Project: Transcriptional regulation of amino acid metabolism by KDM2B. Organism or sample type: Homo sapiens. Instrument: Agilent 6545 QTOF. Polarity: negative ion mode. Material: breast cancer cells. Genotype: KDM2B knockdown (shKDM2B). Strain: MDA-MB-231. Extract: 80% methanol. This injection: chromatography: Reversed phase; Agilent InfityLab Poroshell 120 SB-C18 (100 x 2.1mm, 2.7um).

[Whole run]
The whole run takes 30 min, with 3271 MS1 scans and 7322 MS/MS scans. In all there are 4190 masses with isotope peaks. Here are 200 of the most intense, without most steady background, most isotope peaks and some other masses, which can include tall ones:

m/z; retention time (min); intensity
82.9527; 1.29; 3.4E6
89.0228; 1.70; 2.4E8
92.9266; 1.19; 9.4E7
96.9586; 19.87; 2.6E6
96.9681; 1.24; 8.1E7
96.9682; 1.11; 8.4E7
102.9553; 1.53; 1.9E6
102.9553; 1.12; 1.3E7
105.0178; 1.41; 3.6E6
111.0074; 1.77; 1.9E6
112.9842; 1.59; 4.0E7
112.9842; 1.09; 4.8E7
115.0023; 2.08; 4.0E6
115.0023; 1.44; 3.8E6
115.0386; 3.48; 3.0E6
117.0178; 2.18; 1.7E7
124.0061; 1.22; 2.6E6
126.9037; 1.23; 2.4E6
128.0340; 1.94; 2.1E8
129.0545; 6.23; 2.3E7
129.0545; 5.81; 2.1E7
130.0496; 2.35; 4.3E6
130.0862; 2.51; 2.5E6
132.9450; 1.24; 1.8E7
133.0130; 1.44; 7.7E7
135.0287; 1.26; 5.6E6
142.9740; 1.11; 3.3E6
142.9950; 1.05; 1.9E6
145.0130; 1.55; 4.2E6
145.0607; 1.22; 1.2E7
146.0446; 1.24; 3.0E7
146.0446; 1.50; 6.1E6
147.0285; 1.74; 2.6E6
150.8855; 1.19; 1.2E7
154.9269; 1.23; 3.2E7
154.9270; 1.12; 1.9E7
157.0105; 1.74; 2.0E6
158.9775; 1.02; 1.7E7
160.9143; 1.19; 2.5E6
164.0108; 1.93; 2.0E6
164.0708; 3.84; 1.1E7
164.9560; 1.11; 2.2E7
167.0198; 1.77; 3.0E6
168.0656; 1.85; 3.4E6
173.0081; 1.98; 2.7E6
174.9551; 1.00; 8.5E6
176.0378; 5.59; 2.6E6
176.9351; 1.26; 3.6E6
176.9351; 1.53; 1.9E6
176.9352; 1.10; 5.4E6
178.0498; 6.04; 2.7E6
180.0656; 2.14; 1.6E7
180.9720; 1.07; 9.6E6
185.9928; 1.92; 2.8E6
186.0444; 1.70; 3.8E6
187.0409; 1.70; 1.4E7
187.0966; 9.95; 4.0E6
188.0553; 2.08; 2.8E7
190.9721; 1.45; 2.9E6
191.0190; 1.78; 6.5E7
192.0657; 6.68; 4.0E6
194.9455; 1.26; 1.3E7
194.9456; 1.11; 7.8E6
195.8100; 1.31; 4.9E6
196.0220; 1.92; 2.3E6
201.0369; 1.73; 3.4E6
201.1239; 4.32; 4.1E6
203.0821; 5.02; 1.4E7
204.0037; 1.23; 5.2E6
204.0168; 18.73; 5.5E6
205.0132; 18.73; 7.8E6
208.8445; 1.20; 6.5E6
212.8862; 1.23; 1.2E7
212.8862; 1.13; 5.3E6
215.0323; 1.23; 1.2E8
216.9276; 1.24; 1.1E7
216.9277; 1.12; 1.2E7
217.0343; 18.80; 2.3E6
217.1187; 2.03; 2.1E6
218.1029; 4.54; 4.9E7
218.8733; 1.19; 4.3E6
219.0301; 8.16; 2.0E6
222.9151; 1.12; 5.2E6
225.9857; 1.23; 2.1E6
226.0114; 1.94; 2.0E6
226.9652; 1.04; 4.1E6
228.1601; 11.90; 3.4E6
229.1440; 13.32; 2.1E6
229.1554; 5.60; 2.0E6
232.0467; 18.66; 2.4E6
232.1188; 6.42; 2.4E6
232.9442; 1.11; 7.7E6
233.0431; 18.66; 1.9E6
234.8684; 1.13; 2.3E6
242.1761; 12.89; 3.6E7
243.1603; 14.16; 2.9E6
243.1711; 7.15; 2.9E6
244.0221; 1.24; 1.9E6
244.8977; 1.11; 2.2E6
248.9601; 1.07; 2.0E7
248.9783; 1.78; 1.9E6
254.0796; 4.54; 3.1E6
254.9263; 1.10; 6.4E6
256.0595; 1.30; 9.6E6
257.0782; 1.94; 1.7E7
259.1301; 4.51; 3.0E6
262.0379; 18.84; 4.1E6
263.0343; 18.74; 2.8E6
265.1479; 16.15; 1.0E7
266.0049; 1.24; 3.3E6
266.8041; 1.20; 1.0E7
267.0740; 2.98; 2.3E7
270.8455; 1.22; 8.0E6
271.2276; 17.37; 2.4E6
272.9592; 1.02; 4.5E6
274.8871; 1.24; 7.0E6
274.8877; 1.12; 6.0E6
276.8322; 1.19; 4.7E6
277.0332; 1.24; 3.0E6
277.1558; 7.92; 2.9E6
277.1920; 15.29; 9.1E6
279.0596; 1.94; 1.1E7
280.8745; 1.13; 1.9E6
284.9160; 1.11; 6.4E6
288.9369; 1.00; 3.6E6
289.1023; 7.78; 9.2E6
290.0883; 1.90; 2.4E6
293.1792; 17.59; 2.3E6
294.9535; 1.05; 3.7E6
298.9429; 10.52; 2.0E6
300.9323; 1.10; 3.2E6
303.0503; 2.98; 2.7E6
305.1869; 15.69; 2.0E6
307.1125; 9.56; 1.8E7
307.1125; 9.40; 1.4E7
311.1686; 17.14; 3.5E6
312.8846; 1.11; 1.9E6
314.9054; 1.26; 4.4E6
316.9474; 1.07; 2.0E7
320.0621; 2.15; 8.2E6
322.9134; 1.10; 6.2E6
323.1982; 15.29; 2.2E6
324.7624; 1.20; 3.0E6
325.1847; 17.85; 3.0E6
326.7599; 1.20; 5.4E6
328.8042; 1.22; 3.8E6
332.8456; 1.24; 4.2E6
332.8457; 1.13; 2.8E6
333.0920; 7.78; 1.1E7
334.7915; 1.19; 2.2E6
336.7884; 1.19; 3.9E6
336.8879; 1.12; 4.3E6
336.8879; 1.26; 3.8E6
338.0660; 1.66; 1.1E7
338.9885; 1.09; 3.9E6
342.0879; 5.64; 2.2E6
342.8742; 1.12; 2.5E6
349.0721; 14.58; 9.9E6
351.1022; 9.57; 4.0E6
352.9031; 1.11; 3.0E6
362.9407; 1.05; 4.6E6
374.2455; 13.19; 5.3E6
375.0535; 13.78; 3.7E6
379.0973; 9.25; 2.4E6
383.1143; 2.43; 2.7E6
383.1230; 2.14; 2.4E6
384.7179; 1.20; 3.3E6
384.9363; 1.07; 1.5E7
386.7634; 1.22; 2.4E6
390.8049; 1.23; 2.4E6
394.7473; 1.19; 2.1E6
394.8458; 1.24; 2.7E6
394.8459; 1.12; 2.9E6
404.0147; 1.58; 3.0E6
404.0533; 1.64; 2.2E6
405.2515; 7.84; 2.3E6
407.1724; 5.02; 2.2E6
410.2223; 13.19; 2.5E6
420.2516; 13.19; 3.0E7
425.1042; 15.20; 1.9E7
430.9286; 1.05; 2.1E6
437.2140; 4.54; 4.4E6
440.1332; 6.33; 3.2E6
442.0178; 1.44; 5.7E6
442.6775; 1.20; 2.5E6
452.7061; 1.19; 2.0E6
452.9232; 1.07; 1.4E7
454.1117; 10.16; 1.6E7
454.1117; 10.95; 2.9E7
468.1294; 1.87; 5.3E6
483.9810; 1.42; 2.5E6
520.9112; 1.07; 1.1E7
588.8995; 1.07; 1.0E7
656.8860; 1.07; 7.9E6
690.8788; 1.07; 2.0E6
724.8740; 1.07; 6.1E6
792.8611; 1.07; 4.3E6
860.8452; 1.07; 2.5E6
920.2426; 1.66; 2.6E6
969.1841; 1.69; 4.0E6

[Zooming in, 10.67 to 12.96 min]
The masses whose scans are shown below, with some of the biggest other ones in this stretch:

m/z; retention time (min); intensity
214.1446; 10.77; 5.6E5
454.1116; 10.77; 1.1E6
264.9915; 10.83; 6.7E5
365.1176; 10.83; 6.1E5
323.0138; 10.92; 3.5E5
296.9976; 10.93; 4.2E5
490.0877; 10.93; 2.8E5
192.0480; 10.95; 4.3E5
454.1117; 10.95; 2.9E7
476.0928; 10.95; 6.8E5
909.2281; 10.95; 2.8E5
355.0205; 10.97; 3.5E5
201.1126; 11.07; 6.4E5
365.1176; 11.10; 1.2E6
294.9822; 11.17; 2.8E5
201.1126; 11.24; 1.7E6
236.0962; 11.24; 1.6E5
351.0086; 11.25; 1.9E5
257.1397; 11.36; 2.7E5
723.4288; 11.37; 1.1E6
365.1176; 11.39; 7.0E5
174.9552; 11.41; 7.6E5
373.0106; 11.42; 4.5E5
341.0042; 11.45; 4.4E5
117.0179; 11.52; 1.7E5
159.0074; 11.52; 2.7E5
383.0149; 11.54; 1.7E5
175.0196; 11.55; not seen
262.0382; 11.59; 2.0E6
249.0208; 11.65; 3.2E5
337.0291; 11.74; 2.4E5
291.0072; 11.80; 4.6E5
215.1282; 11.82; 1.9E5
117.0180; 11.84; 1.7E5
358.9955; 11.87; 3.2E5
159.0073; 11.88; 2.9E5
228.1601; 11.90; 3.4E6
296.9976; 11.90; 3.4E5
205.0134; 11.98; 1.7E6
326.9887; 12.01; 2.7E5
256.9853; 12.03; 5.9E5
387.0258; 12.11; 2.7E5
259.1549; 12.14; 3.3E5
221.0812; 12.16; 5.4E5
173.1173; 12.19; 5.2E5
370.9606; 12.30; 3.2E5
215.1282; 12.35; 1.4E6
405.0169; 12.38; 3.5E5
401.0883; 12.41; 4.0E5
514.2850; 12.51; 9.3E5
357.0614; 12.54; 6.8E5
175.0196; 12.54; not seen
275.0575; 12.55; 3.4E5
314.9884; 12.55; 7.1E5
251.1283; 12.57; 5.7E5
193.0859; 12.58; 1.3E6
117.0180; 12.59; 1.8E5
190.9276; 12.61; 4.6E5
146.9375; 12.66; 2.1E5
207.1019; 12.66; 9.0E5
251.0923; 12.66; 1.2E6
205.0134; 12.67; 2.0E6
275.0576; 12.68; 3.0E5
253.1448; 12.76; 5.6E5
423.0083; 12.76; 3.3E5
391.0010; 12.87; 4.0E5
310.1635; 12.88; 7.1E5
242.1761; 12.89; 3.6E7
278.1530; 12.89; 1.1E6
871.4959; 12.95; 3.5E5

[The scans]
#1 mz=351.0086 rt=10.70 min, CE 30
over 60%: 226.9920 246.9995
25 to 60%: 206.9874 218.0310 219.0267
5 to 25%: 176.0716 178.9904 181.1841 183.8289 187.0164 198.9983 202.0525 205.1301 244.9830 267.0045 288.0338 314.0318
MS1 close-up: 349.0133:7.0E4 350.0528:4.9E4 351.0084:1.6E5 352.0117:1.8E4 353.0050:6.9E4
Ranked ion formulas (unconfirmed): C9H13N4O5P2S- 0.13. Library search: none.

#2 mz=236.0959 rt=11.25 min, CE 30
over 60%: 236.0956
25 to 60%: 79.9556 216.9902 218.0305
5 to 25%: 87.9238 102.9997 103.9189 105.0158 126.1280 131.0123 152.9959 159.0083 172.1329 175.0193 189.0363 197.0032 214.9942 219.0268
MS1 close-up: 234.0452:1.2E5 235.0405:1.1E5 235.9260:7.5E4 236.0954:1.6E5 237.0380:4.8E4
No confident formula. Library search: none.

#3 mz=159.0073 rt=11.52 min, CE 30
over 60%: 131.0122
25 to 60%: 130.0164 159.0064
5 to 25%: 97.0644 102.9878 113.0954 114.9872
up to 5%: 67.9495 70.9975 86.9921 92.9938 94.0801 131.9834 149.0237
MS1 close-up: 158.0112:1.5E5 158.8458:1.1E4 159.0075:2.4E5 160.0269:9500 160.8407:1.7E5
Ion C9H3O3-, likely [M-H]- of C9H4O3; structure open. Estimated probability 0.84.

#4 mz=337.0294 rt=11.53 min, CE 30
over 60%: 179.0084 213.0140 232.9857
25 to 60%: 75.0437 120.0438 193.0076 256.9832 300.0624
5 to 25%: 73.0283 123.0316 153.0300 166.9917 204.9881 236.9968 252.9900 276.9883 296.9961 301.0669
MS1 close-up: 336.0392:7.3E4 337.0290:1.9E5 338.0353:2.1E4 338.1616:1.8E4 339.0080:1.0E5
No confident formula. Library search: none.

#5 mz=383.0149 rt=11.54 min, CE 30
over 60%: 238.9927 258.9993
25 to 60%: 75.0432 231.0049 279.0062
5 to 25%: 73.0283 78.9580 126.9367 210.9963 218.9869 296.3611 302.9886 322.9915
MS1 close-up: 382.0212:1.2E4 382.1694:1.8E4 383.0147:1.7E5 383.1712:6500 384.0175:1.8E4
Ion formula probably C15H6F7O4-. Estimated probability 0.58.
Peak formulas, by exact mass: m/z 73.0283 C3H5O2- | m/z 210.9963 C8HF6- | m/z 218.9869 C6HF6O2- | m/z 231.0049 C10H3F4O2- | m/z 258.9993 C11H3F4O3- | m/z 302.9886 C10H2F7O3- (C5H4O lost) | m/z 322.9915 C13H2F7O2- (C2H4O2 lost)

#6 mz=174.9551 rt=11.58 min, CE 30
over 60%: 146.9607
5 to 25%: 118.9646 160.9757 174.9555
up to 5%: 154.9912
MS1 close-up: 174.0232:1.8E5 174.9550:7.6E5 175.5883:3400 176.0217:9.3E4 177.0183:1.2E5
Probably not a sample metabolite as such: calcium adduct ion, CaC3H3O6-. A better scan would help confirm this. Estimated probability 0.85.

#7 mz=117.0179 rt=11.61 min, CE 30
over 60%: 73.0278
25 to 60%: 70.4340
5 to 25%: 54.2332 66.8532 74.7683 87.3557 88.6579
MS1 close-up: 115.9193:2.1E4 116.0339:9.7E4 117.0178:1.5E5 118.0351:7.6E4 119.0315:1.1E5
Reads as inorganic or metal-containing ion. A better scan would help confirm this. Estimated probability 0.78.

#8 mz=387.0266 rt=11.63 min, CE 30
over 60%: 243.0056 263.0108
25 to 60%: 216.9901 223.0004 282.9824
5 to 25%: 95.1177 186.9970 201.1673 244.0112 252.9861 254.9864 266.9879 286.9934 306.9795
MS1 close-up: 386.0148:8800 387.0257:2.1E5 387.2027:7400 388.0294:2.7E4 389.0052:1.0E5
Ranked ion formulas (unconfirmed): C15H10F3N2O5S- 0.67. The first would be C15H11F3N2O5S as [M-H]-. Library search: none.

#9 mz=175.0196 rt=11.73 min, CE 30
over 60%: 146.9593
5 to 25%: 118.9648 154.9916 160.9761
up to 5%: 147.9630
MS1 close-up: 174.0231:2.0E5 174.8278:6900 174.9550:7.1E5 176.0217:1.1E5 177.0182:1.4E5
Reads as inorganic or metal-containing ion. Estimated probability 0.80.

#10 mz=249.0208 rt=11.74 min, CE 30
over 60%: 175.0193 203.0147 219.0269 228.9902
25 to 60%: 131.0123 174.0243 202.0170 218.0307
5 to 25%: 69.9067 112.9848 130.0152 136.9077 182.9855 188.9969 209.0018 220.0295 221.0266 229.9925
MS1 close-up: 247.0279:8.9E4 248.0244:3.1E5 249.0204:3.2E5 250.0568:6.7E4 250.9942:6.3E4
Losses from the precursor: CH2O2 to 203.0147, C2H2O3 to 175.0193. No confident formula. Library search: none.

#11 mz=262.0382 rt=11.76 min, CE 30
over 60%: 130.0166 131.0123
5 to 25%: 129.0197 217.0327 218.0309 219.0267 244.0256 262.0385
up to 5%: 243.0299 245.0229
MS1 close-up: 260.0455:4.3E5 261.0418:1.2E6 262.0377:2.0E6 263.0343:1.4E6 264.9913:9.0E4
Reads as metal adduct ion. Estimated probability 0.60.

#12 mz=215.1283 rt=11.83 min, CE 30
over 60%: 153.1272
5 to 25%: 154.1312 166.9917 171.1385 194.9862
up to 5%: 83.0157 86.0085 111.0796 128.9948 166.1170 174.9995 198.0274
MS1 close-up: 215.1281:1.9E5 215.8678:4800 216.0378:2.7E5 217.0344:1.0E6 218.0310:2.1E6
Ion C11H19O4-, likely [M-H]- of C11H20O4; structure open. Estimated probability 0.98. Likely class: Fatty Acyls.
Peak formulas, by exact mass: m/z 153.1272 C10H17O- (CH2O3 lost) | m/z 171.1385 C10H19O2- (CO2 lost)

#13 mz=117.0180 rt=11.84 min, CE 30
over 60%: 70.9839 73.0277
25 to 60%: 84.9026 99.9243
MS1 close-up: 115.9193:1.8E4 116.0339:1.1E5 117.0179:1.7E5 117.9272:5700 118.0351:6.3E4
Reads as inorganic or metal-containing ion. Estimated probability 0.80.

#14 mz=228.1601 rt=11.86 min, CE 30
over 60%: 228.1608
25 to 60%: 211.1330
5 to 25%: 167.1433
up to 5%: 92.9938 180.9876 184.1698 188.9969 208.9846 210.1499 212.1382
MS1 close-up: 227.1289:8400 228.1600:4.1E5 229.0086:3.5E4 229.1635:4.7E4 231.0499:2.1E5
Ranked ion formulas (unconfirmed): C12H22NO3- 0.96. The first would be C12H23NO3 as [M-H]-. If C12H22NO3-: fragment formulas: 211.1330 C12H19O3-, 167.1433 C11H19O-. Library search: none.

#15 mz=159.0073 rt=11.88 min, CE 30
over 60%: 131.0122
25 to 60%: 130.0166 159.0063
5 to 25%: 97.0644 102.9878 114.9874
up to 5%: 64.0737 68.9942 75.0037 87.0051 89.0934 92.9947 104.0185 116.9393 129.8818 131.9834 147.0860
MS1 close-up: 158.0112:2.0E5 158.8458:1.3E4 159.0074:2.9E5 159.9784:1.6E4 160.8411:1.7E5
Ion C9H3O3-, likely [M-H]- of C9H4O3; structure open. Estimated probability 0.83.

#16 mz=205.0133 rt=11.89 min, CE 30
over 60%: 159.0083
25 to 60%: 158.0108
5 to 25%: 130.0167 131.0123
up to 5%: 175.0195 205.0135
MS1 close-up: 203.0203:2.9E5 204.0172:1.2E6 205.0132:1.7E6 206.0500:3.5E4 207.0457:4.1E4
Ion formula probably C10H5O5-. Another ion of the same compound would help confirm this. Estimated probability 0.73.

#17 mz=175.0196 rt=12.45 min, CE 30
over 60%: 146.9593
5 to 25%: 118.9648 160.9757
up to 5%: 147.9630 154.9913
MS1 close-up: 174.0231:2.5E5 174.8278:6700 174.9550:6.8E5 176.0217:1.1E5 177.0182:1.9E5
Reads as inorganic or metal-containing ion. Estimated probability 0.80.

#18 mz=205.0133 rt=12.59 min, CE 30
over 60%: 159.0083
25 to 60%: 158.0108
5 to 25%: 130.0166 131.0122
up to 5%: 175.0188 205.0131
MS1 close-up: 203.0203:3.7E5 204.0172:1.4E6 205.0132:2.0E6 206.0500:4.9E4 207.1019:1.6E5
Ion formula probably C10H5O5-. Another ion of the same compound would help confirm this. Estimated probability 0.72.

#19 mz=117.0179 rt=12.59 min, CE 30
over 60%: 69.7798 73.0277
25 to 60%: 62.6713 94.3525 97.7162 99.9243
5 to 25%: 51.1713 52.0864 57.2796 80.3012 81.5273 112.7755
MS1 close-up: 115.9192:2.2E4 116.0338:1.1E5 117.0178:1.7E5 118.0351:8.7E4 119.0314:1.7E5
Reads as inorganic or metal-containing ion. A better scan would help confirm this. Estimated probability 0.78.

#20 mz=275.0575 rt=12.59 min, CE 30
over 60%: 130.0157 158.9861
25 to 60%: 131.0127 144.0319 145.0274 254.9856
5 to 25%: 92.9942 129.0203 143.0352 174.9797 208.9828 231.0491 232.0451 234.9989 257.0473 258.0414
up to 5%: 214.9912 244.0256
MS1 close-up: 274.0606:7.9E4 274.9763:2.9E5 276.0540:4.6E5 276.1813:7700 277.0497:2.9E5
Probably not a sample metabolite as such: nickel adduct ion, NiC12H15N3O-. Estimated probability 0.51.

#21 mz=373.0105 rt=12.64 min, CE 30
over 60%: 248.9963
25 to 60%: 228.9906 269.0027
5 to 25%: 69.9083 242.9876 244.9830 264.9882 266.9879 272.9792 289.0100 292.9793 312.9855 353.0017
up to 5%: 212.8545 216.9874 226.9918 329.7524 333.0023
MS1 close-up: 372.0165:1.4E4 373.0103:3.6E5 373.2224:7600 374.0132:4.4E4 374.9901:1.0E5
Reads as metal adduct ion. Estimated probability 0.55.

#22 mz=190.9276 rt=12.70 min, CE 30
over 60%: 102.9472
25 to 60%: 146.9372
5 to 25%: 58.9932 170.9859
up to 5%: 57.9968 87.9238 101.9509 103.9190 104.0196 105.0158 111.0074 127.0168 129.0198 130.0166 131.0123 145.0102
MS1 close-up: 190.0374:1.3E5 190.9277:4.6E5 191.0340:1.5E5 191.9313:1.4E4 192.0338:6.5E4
Reads as inorganic or metal-containing ion. Estimated probability 0.80.

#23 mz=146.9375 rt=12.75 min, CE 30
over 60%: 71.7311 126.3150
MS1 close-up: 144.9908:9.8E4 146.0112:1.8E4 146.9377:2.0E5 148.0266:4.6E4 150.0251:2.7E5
Reads as inorganic or metal-containing ion. A better scan would help confirm this. Estimated probability 0.78.

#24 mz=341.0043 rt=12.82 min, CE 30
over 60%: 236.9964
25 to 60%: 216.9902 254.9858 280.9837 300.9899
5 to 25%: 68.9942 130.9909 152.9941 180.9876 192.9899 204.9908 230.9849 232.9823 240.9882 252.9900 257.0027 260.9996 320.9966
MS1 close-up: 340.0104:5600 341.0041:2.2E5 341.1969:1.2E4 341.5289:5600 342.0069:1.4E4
Reads as metal adduct ion. Estimated probability 0.52.

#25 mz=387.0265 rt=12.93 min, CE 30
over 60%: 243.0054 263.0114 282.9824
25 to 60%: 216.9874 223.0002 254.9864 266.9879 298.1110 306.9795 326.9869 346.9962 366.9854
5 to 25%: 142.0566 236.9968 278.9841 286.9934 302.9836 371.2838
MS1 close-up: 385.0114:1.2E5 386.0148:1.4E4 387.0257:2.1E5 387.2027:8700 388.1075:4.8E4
Ranked ion formulas (unconfirmed): C15H10F3N2O5S- 0.22. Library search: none.

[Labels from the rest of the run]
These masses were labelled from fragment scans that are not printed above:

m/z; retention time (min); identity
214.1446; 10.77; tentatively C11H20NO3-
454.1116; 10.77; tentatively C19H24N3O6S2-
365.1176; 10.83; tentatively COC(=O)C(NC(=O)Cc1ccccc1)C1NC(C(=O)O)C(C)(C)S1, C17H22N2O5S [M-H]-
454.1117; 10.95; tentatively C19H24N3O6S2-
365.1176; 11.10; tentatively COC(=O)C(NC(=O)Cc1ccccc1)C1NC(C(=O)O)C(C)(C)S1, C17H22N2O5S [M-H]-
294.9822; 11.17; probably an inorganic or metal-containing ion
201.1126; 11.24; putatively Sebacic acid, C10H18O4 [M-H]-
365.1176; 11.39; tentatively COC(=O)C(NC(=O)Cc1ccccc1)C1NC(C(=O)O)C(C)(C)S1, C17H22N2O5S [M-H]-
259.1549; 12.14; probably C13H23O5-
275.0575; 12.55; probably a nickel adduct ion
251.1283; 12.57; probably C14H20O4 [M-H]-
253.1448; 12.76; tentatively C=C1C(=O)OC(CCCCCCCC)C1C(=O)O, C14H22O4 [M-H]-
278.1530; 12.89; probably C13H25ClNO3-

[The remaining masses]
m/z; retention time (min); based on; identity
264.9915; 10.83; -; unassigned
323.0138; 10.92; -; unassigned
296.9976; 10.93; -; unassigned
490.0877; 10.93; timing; probably [M+Cl]- of the molecule that gives 454.1117 (tentatively C19H25N3O6S2)
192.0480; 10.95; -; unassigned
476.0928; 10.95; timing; probably [M+Na-2H]- of the molecule that gives 454.1117 (tentatively C19H25N3O6S2)
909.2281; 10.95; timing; probably [2M-H]- of the molecule that gives 454.1117 (tentatively C19H25N3O6S2)
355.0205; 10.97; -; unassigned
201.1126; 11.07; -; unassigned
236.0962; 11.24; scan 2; unassigned
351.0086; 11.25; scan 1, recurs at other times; unassigned (perhaps background, or a peak's tail)
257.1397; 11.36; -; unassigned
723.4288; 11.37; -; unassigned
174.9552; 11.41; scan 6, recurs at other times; probably a calcium adduct ion (perhaps background, or a peak's tail)
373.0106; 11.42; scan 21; probably a metal adduct ion
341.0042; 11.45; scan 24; probably a metal adduct ion
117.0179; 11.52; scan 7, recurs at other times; probably an inorganic or metal-containing ion (perhaps background, or a peak's tail)
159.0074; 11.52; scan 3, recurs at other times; probably C9H4O3 [M-H]- (perhaps background, or a peak's tail)
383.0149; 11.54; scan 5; tentatively C15H6F7O4-
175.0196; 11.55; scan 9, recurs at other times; probably an inorganic or metal-containing ion (not in the survey scan, so doubtful) (perhaps background, or a peak's tail)
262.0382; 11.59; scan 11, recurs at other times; probably a metal adduct ion (perhaps background, or a peak's tail)
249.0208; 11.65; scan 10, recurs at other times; unassigned (perhaps background, or a peak's tail)
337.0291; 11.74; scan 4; unassigned
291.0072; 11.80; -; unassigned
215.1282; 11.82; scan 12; probably C11H20O4 [M-H]-
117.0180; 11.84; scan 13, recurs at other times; probably an inorganic or metal-containing ion (perhaps background, or a peak's tail)
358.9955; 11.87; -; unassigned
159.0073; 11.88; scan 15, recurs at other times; probably C9H4O3 [M-H]- (perhaps background, or a peak's tail)
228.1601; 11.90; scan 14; unassigned
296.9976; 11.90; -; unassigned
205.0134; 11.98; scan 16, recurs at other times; tentatively C10H5O5- (perhaps background, or a peak's tail)
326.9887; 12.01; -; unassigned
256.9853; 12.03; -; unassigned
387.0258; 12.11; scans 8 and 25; unassigned
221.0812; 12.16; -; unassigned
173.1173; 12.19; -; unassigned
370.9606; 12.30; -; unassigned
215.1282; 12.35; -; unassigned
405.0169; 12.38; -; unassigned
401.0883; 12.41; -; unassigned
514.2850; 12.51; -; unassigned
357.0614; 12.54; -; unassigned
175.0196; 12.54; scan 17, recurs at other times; probably an inorganic or metal-containing ion (not in the survey scan, so doubtful) (perhaps background, or a peak's tail)
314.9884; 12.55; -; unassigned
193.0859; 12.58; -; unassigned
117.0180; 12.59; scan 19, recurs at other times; probably an inorganic or metal-containing ion (perhaps background, or a peak's tail)
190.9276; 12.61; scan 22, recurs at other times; probably an inorganic or metal-containing ion (perhaps background, or a peak's tail)
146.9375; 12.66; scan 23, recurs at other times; probably an inorganic or metal-containing ion (perhaps background, or a peak's tail)
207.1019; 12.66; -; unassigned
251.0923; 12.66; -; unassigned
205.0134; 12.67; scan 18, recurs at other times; tentatively C10H5O5- (perhaps background, or a peak's tail)
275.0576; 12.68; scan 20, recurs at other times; probably a nickel adduct ion (perhaps background, or a peak's tail)
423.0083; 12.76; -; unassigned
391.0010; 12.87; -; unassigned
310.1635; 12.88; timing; probably [M-H+HCOONa]- of the molecule that gives 278.1530 (C13H25NO3)
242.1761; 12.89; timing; probably [M-H]- of the molecule that gives 278.1530 (C13H25NO3)
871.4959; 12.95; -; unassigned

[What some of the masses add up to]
- At 10.95 min, 4 masses probably come from one molecule, C19H25N3O6S2: 454.1117 [M-H]-, 490.0877 [M+Cl]-, 476.0928 [M+Na-2H]- and 909.2281 [2M-H]-.
- At 12.89 min, 3 masses probably come from one molecule, C13H25NO3: 278.1530 [M+Cl]-, 242.1761 [M-H]- and 310.1635 [M-H+HCOONa]-.